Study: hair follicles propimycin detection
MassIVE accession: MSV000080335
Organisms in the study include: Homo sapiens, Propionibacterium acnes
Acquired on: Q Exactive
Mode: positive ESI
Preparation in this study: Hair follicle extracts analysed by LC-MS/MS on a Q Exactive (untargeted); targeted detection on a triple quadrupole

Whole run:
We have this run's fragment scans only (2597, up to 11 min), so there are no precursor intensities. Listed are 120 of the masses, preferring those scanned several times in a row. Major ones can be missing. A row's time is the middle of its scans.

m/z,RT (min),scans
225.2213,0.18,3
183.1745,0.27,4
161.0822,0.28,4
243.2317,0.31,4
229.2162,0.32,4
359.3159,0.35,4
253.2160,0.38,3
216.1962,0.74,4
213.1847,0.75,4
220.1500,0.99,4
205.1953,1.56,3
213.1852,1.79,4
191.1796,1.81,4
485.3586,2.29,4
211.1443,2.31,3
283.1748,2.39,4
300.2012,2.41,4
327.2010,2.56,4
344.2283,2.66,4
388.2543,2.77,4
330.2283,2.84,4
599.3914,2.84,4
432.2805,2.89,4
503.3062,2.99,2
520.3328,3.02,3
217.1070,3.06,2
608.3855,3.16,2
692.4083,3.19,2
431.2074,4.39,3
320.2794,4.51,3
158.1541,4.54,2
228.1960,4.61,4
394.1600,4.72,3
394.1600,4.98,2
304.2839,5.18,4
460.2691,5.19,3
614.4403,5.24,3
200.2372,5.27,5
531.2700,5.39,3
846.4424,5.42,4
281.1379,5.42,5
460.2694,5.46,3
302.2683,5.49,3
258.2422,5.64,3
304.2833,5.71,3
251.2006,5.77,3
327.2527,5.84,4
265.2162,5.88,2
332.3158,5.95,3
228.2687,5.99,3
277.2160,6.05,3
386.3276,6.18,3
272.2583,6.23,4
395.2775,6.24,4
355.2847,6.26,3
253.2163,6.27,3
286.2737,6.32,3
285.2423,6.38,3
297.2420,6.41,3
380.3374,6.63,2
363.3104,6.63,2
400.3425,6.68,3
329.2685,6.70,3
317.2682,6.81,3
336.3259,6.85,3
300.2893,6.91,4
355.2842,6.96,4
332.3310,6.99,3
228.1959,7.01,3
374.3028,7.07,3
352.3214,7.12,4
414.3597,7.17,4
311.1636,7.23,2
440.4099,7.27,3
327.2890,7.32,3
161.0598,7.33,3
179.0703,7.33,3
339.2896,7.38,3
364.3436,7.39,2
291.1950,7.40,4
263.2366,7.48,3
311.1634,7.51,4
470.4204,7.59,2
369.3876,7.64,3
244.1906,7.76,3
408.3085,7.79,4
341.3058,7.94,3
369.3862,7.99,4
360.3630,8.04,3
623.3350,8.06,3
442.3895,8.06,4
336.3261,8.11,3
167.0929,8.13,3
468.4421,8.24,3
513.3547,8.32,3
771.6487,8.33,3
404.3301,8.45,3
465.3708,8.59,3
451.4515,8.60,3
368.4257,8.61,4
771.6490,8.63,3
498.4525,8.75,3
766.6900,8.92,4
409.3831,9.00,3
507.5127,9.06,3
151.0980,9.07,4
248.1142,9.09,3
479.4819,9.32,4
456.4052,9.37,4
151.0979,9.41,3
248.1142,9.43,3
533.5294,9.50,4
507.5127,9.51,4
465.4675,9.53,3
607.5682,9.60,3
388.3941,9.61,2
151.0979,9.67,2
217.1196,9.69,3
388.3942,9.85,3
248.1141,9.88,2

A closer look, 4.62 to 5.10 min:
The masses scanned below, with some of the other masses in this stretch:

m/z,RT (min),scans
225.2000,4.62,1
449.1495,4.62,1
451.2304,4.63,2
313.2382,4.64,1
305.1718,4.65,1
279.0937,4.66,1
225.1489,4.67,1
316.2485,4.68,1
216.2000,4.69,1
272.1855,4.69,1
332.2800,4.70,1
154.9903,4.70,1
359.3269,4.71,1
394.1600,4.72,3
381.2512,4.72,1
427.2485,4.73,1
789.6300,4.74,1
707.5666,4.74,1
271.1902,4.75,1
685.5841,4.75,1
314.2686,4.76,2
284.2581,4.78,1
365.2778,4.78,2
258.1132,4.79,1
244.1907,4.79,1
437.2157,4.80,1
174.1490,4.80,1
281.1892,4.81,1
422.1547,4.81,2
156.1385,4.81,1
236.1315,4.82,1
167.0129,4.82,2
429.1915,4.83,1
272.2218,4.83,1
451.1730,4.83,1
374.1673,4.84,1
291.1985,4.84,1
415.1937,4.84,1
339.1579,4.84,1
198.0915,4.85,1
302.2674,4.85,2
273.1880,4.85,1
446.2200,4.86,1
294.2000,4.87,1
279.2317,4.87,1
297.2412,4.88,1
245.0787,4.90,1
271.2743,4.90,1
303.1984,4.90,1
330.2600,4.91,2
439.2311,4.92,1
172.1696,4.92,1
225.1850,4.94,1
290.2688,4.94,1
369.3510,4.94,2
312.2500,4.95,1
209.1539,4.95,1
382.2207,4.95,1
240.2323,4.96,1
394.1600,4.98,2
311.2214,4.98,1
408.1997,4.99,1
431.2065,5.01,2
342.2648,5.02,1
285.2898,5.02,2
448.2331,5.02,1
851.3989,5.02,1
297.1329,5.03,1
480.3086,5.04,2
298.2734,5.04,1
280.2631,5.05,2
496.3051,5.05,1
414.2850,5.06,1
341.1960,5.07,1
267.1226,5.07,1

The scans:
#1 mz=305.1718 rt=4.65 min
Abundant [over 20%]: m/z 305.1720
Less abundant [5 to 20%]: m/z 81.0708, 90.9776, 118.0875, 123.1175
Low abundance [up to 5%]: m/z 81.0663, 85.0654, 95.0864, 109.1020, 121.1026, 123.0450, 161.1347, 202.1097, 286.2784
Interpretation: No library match. Formula: undetermined. Low-mass fragments fit 123.0450 C7H7O2+, 109.1020 C8H13+, 95.0864 C7H11+, 85.0654 C5H9O+, 81.0708 C6H9+.

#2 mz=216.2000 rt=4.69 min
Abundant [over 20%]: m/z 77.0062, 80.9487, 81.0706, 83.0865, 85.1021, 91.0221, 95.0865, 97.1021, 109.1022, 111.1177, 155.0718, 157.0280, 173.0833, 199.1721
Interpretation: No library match. Formula: undetermined.

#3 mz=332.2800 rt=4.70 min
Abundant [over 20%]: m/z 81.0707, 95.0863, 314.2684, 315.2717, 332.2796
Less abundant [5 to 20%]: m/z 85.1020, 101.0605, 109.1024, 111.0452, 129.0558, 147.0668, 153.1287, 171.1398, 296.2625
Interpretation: Likely formula C18H37NO4 ([M+H]+, ion C18H38NO4+).
Peaks:
81.0707 = C6H9+
85.1020 = C6H13+
95.0863 = C7H11+
101.0605 = C5H9O2+
314.2684 = C18H36NO3+ (H2O lost)
332.2796 = precursor

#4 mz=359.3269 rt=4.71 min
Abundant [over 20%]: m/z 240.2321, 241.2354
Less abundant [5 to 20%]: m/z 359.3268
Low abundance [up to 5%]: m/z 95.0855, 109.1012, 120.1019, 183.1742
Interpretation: Likely CCCCCCCCCCCC(=O)NCCC[N+](C)(C)CC(O)CO or a close isomer (C20H43N2O3, [M]+).
Peaks:
240.2321 = C15H30NO+
359.3268 = precursor

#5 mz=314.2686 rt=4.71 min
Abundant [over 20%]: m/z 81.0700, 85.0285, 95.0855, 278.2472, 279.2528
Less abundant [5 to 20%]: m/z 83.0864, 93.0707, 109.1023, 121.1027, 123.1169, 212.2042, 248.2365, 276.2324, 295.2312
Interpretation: Appears at about the same time as scan 3, and the two masses fit one molecule, C18H37NO4, as [M+H]+ there and [M+H-H2O]+ here. That would make the ion C18H36NO3+.
Peaks:
81.0700 = C6H9+
83.0864 = C6H11+
85.0285 = C4H5O2+
93.0707 = C7H9+
95.0855 = C7H11+
248.2365 = C17H30N+
278.2472 = C18H32NO+ (2 H2O lost)

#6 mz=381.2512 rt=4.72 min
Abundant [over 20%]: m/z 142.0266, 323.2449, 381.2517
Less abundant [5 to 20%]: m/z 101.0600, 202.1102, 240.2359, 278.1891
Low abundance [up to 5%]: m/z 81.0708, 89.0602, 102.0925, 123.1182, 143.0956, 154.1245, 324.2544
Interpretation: Best ion formula, uncertain: C19H38KN2O3+. Another ion of the same compound would help confirm this.
Peaks:
81.0708 = C6H9+
101.0600 = C5H9O2+
142.0266 = C4H9KNO2+
278.1891 = C15H29KNO+
323.2449 = C17H36KN2O+ (C2H2O2 lost)
324.2544 = C19H34NO3+
381.2517 = precursor

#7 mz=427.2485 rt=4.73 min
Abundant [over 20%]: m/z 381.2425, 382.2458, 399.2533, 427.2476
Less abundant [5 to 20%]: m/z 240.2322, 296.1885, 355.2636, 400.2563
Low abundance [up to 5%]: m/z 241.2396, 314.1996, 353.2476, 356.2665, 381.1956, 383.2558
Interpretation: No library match. Formula: undetermined. Mass differences fit CO to 399.2533, CH2O2 to 381.2425.

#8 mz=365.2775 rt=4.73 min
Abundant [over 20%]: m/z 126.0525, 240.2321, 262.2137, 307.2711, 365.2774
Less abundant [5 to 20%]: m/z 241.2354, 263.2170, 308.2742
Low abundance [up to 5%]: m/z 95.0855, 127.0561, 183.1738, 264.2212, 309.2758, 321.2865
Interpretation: [M+Na]+ of C19H38N2O3: Lauramidopropyl betaine, CCCCCCCCCCCC(=O)NCCC[N+](C)(C)CC(=O)[O-], or an isomer much like it. Likely class: Carboxylic acids and derivatives.
Peaks:
126.0525 = C4H9NNaO2+
240.2321 = C15H30NO+
262.2137 = C15H29NNaO+
307.2711 = C17H36N2NaO+ (C2H2O2 lost)
365.2774 = precursor

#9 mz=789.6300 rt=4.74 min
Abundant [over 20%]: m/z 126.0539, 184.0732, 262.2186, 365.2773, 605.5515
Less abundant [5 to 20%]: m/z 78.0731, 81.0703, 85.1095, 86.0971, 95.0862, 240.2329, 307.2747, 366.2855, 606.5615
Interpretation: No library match. Formula: undetermined. Low-mass fragments fit 95.0862 C7H11+, 86.0971 C5H12N+, 81.0703 C6H9+.

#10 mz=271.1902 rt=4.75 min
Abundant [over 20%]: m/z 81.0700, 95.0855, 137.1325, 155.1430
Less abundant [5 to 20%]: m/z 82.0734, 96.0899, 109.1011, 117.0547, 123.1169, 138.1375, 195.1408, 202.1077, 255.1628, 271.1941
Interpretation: Likely formula C15H26O4 ([M+H]+, ion C15H27O4+).
Peaks:
81.0700 = C6H9+
95.0855 = C7H11+
109.1011 = C8H13+
117.0547 = C5H9O3+
137.1325 = C10H17+
155.1430 = C10H19O+

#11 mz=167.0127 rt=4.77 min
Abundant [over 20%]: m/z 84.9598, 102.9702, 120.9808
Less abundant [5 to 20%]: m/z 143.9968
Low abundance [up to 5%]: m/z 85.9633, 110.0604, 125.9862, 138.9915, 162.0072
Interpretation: Reads as inorganic or metal-containing ion.

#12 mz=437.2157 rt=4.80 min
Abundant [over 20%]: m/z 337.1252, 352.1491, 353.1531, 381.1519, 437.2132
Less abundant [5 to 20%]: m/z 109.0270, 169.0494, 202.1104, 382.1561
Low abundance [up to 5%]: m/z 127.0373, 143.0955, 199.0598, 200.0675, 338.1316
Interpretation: Best ion formula, uncertain: C21H34NaO8+.
Peaks:
109.0270 = C4H6NaO2+
169.0494 = C8H9O4+
337.1252 = C15H22NaO7+
352.1491 = C16H25NaO7+•
381.1519 = C17H26NaO8+ (C4H8 lost)
437.2132 = precursor

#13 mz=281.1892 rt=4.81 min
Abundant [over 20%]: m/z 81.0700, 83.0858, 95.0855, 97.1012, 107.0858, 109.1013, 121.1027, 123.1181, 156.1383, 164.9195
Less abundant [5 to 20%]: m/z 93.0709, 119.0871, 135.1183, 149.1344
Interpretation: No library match. Formula: undetermined. Low-mass fragments fit 109.1013 C8H13+, 107.0858 C8H11+, 97.1012 C7H13+, 95.0855 C7H11+, 93.0709 C7H9+, 83.0858 C6H11+, 81.0700 C6H9+.

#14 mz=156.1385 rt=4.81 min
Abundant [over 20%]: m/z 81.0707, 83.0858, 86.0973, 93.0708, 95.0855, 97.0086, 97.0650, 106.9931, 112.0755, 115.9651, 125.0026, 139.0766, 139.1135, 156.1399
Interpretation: Best ion formula, uncertain: C9H18NO+.
Peaks:
81.0707 = C6H9+ (C3H9NO lost)
83.0858 = C6H11+ (C3H7NO lost)
86.0973 = C5H12N+ (C4H6O lost)
93.0708 = C7H9+
95.0855 = C7H11+ (C2H7NO lost)
97.0650 = C6H9O+ (C3H9N lost)
112.0755 = C6H10NO+ (C3H8 lost)
156.1399 = precursor

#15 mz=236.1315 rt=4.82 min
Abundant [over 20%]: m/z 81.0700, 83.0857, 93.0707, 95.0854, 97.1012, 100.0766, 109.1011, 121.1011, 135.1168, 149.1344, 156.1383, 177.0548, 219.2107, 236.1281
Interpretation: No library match. Formula candidates: C10H22NO3S+, score 0.62. Top candidate: [M+H]+ of C10H21NO3S. Under C10H22NO3S+: assigned ions: 156.1383 C9H18NO+, 109.1011 C8H13+, 100.0766 C5H10NO+, 97.1012 C7H13+, 95.0854 C7H11+, 93.0707 C7H9+, 83.0857 C6H11+, 81.0700 C6H9+.

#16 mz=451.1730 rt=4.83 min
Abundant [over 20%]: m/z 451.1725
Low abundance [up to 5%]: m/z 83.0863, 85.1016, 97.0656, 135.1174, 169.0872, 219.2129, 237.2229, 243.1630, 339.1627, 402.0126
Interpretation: Best ion formula, uncertain: C24H28NaO7+. Another ion of the same compound would help confirm this.

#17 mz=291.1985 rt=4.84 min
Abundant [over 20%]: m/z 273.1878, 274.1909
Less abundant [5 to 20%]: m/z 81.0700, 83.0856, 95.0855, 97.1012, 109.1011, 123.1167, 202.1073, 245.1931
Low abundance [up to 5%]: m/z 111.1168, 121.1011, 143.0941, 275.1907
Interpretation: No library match. Formula candidates: C15H31O3S+, score 0.67. Top candidate: [M+H]+ of C15H30O3S. Under C15H31O3S+: fragments: 273.1878 C15H29O2S+, 245.1931 C14H29OS+, 111.1168 C8H15+, 109.1011 C8H13+, 97.1012 C7H13+, 95.0855 C7H11+, 83.0856 C6H11+, 81.0700 C6H9+. Mass differences fit H2O to 273.1878.

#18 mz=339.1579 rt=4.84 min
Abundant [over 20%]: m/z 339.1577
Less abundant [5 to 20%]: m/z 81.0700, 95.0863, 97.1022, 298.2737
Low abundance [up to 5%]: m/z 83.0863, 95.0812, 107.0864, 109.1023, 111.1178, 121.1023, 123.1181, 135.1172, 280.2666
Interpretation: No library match. Formula: undetermined. Low-mass fragments fit 111.1178 C8H15+, 107.0864 C8H11+, 97.1022 C7H13+, 95.0863 C7H11+, 83.0863 C6H11+, 81.0700 C6H9+.

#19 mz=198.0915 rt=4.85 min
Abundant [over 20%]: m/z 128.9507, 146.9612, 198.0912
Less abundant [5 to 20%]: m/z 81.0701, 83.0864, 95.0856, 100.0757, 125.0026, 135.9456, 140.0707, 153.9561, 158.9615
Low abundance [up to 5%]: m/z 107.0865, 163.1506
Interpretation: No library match. Formula: undetermined. Low-mass fragments fit 107.0865 C8H11+, 83.0864 C6H11+.

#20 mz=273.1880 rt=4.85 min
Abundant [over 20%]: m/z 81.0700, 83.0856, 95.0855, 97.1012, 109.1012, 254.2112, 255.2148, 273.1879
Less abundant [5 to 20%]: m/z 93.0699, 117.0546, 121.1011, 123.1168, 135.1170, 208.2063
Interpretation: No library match. Formula: undetermined. Low-mass fragments fit 109.1012 C8H13+, 97.1012 C7H13+, 95.0855 C7H11+, 83.0856 C6H11+, 81.0700 C6H9+.

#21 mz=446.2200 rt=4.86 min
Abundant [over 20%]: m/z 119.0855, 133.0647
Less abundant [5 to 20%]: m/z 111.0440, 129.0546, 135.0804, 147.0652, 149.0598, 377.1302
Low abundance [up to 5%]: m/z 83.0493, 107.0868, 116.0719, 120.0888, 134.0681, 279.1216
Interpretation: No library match. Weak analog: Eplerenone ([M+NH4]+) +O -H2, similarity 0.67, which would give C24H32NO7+. Formula: undetermined. Low-mass fragments fit 119.0855 C9H11+.

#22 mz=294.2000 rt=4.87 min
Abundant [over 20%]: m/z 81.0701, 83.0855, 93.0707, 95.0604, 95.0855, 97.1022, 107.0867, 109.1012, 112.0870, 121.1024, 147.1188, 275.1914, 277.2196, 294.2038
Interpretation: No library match. Formula: undetermined. Low-mass fragments fit 109.1012 C8H13+, 97.1022 C7H13+, 95.0855 C7H11+, 95.0604 C5H7N2+, 93.0707 C7H9+, 83.0855 C6H11+, 81.0701 C6H9+.

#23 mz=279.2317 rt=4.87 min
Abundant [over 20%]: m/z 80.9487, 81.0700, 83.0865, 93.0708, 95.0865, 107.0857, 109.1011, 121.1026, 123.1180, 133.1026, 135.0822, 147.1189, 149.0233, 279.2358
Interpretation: The ion is C18H31O2+. This scan alone may not settle the call.
Peaks:
81.0700 = C6H9+
83.0865 = C6H11+
93.0708 = C7H9+
95.0865 = C7H11+
107.0857 = C8H11+
109.1011 = C8H13+

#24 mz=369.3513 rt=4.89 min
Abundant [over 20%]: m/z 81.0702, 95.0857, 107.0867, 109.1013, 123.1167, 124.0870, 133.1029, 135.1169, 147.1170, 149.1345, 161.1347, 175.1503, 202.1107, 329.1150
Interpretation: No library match. Formula: undetermined. Low-mass fragments fit 147.1170 C11H15+, 109.1013 C8H13+, 95.0857 C7H11+, 81.0702 C6H9+.

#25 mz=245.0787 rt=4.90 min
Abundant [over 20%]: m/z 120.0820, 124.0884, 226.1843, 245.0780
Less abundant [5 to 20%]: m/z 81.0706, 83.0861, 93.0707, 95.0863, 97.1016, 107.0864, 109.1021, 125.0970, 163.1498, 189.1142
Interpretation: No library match. Formula: undetermined. Low-mass fragments fit 125.0970 C8H13O+, 109.1021 C8H13+, 107.0864 C8H11+, 95.0863 C7H11+, 93.0707 C7H9+, 83.0861 C6H11+, 81.0706 C6H9+.

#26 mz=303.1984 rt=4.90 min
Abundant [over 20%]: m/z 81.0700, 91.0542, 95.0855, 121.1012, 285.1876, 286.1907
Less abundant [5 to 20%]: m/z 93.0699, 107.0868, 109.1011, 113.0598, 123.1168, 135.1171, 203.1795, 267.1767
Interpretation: Best ion formula, uncertain: C16H31O3S+.
Peaks:
81.0700 = C6H9+
91.0542 = C7H7+
93.0699 = C7H9+
95.0855 = C7H11+
109.1011 = C8H13+
113.0598 = C6H9O2+
203.1795 = C15H23+
267.1767 = C16H27OS+ (2 H2O lost)
285.1876 = C16H29O2S+ (H2O lost)

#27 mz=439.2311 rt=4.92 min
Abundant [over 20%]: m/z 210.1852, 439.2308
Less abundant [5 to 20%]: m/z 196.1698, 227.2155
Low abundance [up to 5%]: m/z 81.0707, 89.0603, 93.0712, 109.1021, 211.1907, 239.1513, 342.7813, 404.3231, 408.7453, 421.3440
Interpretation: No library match. Formula: undetermined. Low-mass fragments fit 109.1021 C8H13+, 89.0603 C4H9O2+, 81.0707 C6H9+. Possible markers: 89.0603 (polyethylene glycol unit).

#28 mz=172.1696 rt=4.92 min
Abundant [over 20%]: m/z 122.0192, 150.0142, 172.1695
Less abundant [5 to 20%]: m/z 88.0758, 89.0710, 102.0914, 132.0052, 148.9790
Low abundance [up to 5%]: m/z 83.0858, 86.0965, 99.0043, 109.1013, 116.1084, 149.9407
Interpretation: The ion is C10H22NO+.

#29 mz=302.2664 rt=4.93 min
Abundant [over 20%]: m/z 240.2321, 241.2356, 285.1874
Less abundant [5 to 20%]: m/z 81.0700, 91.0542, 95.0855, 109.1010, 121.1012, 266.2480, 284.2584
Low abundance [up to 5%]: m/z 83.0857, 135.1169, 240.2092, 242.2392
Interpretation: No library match. Formula: undetermined. Low-mass fragments fit 95.0855 C7H11+, 91.0542 C7H7+, 81.0700 C6H9+.

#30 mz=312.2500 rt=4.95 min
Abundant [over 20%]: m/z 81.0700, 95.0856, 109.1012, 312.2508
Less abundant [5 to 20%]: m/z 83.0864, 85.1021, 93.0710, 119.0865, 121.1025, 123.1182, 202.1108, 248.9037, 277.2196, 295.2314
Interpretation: Best ion formula, uncertain: C16H35NNaO3+. Another ion of the same compound would help confirm this.

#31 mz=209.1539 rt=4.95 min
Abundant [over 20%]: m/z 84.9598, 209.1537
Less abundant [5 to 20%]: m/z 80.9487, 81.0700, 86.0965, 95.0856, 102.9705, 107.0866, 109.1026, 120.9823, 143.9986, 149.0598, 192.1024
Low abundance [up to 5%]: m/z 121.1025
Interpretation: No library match. Formula: undetermined. Low-mass fragments fit 95.0856 C7H11+, 86.0965 C5H12N+, 81.0700 C6H9+. Possible markers: 86.0965 (leucine or isoleucine immonium).

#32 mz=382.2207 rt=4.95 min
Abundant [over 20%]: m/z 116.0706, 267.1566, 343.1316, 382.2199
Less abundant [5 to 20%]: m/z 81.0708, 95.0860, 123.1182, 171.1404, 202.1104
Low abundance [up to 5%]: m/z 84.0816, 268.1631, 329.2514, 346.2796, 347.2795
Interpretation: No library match. Formula: undetermined. Low-mass fragments fit 116.0706 C5H10NO2+, 95.0860 C7H11+, 84.0816 C5H10N+, 81.0708 C6H9+.

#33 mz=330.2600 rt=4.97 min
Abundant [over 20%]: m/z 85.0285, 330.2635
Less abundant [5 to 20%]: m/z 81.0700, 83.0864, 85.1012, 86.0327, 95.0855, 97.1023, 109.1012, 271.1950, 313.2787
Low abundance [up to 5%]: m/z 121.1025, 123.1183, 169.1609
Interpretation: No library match. Formula: undetermined. Low-mass fragments fit 109.1012 C8H13+, 95.0855 C7H11+, 85.1012 C6H13+, 85.0285 C4H5O2+, 83.0864 C6H11+, 81.0700 C6H9+.

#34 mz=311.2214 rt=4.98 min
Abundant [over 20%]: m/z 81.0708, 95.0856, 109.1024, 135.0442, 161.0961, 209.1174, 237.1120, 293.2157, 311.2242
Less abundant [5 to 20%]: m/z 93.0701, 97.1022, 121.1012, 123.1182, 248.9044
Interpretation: The ion is C18H31O4+.

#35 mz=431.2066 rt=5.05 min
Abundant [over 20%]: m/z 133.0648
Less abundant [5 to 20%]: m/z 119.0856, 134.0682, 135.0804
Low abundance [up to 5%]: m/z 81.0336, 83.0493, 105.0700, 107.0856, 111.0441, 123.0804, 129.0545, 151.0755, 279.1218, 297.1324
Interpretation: Likely formula C24H30O7 ([M+H]+, ion C24H31O7+).
Peaks:
119.0856 = C9H11+
133.0648 = C9H9O+
135.0804 = C9H11O+
297.1324 = C15H21O6+

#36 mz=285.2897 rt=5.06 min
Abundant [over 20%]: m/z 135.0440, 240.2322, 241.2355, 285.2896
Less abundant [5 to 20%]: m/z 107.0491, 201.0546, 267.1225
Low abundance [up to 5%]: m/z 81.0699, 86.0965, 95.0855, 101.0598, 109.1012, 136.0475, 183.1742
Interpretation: Likely N-[3-(Dimethylamino)propyl]dodecanamide, CCCCCCCCCCCC(=O)NCCCN(C)C or a close isomer (C17H36N2O, [M+H]+).
Peaks:
95.0855 = C7H11+
240.2322 = C15H30NO+ (C2H7N lost)
285.2896 = precursor

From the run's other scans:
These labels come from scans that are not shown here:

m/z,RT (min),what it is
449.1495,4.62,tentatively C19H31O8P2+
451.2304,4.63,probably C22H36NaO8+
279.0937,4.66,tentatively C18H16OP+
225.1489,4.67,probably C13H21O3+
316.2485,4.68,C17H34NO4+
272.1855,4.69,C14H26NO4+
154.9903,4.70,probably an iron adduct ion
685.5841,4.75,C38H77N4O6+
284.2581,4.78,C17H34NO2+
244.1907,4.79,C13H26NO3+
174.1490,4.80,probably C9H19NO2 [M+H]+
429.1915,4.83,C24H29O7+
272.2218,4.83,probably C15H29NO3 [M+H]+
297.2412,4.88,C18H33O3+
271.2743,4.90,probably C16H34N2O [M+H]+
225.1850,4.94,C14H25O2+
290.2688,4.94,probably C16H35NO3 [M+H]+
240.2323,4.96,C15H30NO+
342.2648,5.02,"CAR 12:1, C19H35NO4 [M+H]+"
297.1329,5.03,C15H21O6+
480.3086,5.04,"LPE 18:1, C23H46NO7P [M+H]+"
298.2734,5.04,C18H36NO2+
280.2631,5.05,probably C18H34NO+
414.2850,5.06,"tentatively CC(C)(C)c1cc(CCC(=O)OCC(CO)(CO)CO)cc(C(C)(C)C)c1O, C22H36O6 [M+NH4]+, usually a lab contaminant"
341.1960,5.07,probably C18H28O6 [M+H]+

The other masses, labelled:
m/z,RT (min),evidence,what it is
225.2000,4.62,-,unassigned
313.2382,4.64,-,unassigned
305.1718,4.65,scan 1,unassigned
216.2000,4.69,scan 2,unassigned
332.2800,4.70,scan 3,probably C18H37NO4 [M+H]+
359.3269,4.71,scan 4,"likely CCCCCCCCCCCC(=O)NCCC[N+](C)(C)CC(O)CO or an isomer, C20H43N2O3 [M]+, usually a lab contaminant"
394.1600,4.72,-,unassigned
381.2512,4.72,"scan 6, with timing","probably [M+K]+ of the molecule that gives 365.2778 (Lauramidopropyl betaine or an isomer), usually a lab contaminant"
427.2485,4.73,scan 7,unassigned
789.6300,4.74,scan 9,unassigned
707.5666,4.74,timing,"probably [2M+Na]+ of the molecule that gives 365.2778 (Lauramidopropyl betaine or an isomer), usually a lab contaminant"
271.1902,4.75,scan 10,probably C15H26O4 [M+H]+
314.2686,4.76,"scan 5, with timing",probably [M+H-H2O]+ of the molecule that gives 332.2800 (C18H37NO4)
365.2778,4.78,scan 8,"Lauramidopropyl betaine or an isomer, C19H38N2O3 [M+Na]+, usually a lab contaminant"
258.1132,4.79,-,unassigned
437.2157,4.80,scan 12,tentatively C21H34NaO8+
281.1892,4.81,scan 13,unassigned
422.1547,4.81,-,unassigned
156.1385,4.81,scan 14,tentatively C9H18NO+
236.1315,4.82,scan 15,unassigned
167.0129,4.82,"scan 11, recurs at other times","probably an inorganic or metal-containing ion (perhaps background, or a peak's tail)"
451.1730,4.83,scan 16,tentatively C24H28NaO7+
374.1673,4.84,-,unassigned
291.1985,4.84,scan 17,unassigned
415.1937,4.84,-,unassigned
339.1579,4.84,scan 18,unassigned
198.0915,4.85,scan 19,unassigned
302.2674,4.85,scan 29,unassigned
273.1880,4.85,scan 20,unassigned
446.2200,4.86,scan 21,unassigned
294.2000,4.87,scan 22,unassigned
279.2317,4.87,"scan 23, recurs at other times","probably C18H31O2+ (perhaps background, or a peak's tail)"
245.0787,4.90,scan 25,unassigned
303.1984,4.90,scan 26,tentatively C16H31O3S+
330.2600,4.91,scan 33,unassigned
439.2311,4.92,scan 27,unassigned
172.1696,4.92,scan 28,probably C10H22NO+
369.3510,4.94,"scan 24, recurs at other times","unassigned (perhaps background, or a peak's tail)"
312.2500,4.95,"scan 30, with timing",probably [M+Na]+ of the molecule that gives 290.2688 (C16H35NO3)
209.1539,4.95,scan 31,unassigned
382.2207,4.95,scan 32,unassigned
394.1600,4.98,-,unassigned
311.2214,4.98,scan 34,probably C18H31O4+
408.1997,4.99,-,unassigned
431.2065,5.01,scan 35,probably C24H30O7 [M+H]+
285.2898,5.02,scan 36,"likely N-[3-(Dimethylamino)propyl]dodecanamide or an isomer, C17H36N2O [M+H]+, usually a lab contaminant"
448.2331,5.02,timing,probably [M+NH4]+ of the molecule that gives 431.2065 (C24H30O7)
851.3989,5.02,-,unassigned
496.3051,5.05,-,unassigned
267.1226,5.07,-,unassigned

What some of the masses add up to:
- At 4.70 min, 2 masses probably come from one molecule, C18H37NO4: 332.2800 [M+H]+ and 314.2686 [M+H-H2O]+.
- At 4.78 min, 3 masses probably come from one molecule, Lauramidopropyl betaine or an isomer (C19H38N2O3), usually a lab contaminant: 365.2778 [M+Na]+, 381.2512 [M+K]+ and 707.5666 [2M+Na]+.
- At 4.94 min, 2 masses probably come from one molecule, C16H35NO3: 290.2688 [M+H]+ and 312.2500 [M+Na]+.
- At 5.01 min, 2 masses probably come from one molecule, C24H30O7: 431.2065 [M+H]+ and 448.2331 [M+NH4]+.